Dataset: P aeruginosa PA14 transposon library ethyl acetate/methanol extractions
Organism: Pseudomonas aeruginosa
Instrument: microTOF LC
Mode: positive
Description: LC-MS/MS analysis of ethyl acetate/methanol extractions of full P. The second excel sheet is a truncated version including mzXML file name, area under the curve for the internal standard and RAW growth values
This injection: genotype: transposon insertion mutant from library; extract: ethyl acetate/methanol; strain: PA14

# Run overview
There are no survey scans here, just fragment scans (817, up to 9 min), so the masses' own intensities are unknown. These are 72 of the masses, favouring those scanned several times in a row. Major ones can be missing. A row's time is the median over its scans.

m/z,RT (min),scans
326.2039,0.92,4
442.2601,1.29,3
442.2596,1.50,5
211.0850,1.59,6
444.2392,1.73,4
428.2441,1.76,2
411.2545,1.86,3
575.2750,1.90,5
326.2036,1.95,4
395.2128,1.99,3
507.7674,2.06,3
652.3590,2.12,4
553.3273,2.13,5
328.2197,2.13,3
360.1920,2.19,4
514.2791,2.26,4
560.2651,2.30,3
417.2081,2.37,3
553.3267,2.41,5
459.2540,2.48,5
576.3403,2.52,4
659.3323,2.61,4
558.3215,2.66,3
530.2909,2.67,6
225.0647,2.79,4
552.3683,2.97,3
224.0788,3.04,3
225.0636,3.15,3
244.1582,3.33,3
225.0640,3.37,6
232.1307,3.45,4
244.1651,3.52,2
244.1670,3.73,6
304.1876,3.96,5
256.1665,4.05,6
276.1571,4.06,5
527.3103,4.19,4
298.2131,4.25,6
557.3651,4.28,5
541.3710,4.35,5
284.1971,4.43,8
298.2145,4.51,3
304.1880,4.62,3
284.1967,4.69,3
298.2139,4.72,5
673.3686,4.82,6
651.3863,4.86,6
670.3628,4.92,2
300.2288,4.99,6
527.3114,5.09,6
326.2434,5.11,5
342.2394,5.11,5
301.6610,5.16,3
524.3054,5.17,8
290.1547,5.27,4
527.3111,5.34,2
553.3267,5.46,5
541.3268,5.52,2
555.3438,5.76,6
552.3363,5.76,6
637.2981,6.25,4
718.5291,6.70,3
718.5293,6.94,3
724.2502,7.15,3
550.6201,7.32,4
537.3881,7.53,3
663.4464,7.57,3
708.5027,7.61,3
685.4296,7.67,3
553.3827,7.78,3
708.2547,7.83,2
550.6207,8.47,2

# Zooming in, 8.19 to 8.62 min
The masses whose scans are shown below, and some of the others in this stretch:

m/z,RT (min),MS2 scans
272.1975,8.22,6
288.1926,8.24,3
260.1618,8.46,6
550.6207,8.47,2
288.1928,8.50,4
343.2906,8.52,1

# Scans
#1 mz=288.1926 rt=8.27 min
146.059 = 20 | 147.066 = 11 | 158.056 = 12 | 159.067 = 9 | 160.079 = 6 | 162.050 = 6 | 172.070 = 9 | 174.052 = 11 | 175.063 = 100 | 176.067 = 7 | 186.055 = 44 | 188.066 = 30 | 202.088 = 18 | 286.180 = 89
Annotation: Composition C18H26NO2+; not identified further.

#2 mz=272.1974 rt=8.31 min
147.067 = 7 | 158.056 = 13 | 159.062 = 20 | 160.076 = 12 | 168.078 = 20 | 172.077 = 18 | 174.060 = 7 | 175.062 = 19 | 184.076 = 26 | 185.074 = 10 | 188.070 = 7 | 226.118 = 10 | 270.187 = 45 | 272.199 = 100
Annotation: Probably not a sample metabolite as such: magnesium adduct ion, MgC13H27N3Na+. A better scan would help confirm this. Confidence 0.66.

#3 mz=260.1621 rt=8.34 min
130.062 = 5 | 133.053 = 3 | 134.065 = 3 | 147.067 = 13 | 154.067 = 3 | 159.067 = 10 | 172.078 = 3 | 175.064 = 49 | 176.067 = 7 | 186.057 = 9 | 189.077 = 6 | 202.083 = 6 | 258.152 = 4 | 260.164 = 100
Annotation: Likely formula C16H21NO2 ([M+H]+, ion C16H22NO2+). Confidence 0.71.
Peak formulas, by exact mass: 172.078 = C11H10NO+ loss of C5H12O; 260.164 = C16H22NO2+ (precursor)
Ranked candidates for C16H21NO2 [M+H]+: 2-heptyl-3-hydroxy-4(1H)-Quinolone, CCCCCCCc1nc2ccccc2c(O)c1O: 17%; other: 83%

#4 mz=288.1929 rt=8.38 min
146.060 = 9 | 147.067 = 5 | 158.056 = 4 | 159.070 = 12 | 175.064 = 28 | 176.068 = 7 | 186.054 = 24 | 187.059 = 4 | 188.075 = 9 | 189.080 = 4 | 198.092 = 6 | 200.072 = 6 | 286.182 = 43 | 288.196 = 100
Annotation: Composition C18H26NO2+; not identified further.

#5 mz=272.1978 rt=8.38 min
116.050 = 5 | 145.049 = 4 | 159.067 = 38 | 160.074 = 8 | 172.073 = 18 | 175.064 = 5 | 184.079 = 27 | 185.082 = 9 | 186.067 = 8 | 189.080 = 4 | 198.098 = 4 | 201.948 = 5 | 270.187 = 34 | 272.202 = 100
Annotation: Probably not a sample metabolite as such: magnesium adduct ion, MgC13H27N3Na+. A better scan would help confirm this. Confidence 0.53.

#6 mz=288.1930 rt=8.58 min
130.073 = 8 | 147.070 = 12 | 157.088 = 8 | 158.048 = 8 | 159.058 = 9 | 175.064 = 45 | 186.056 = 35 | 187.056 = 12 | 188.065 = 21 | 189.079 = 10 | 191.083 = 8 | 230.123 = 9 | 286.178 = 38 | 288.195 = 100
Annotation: Composition C18H26NO2+; not identified further.

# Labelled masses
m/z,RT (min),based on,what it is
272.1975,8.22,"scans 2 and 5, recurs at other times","probably a magnesium adduct ion (perhaps background, or a peak's tail)"
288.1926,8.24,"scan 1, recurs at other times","probably C18H26NO2+ (perhaps background, or a peak's tail)"
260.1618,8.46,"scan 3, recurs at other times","probably C16H21NO2 [M+H]+ (perhaps background, or a peak's tail)"
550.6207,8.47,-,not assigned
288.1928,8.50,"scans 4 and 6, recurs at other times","probably C18H26NO2+ (perhaps background, or a peak's tail)"
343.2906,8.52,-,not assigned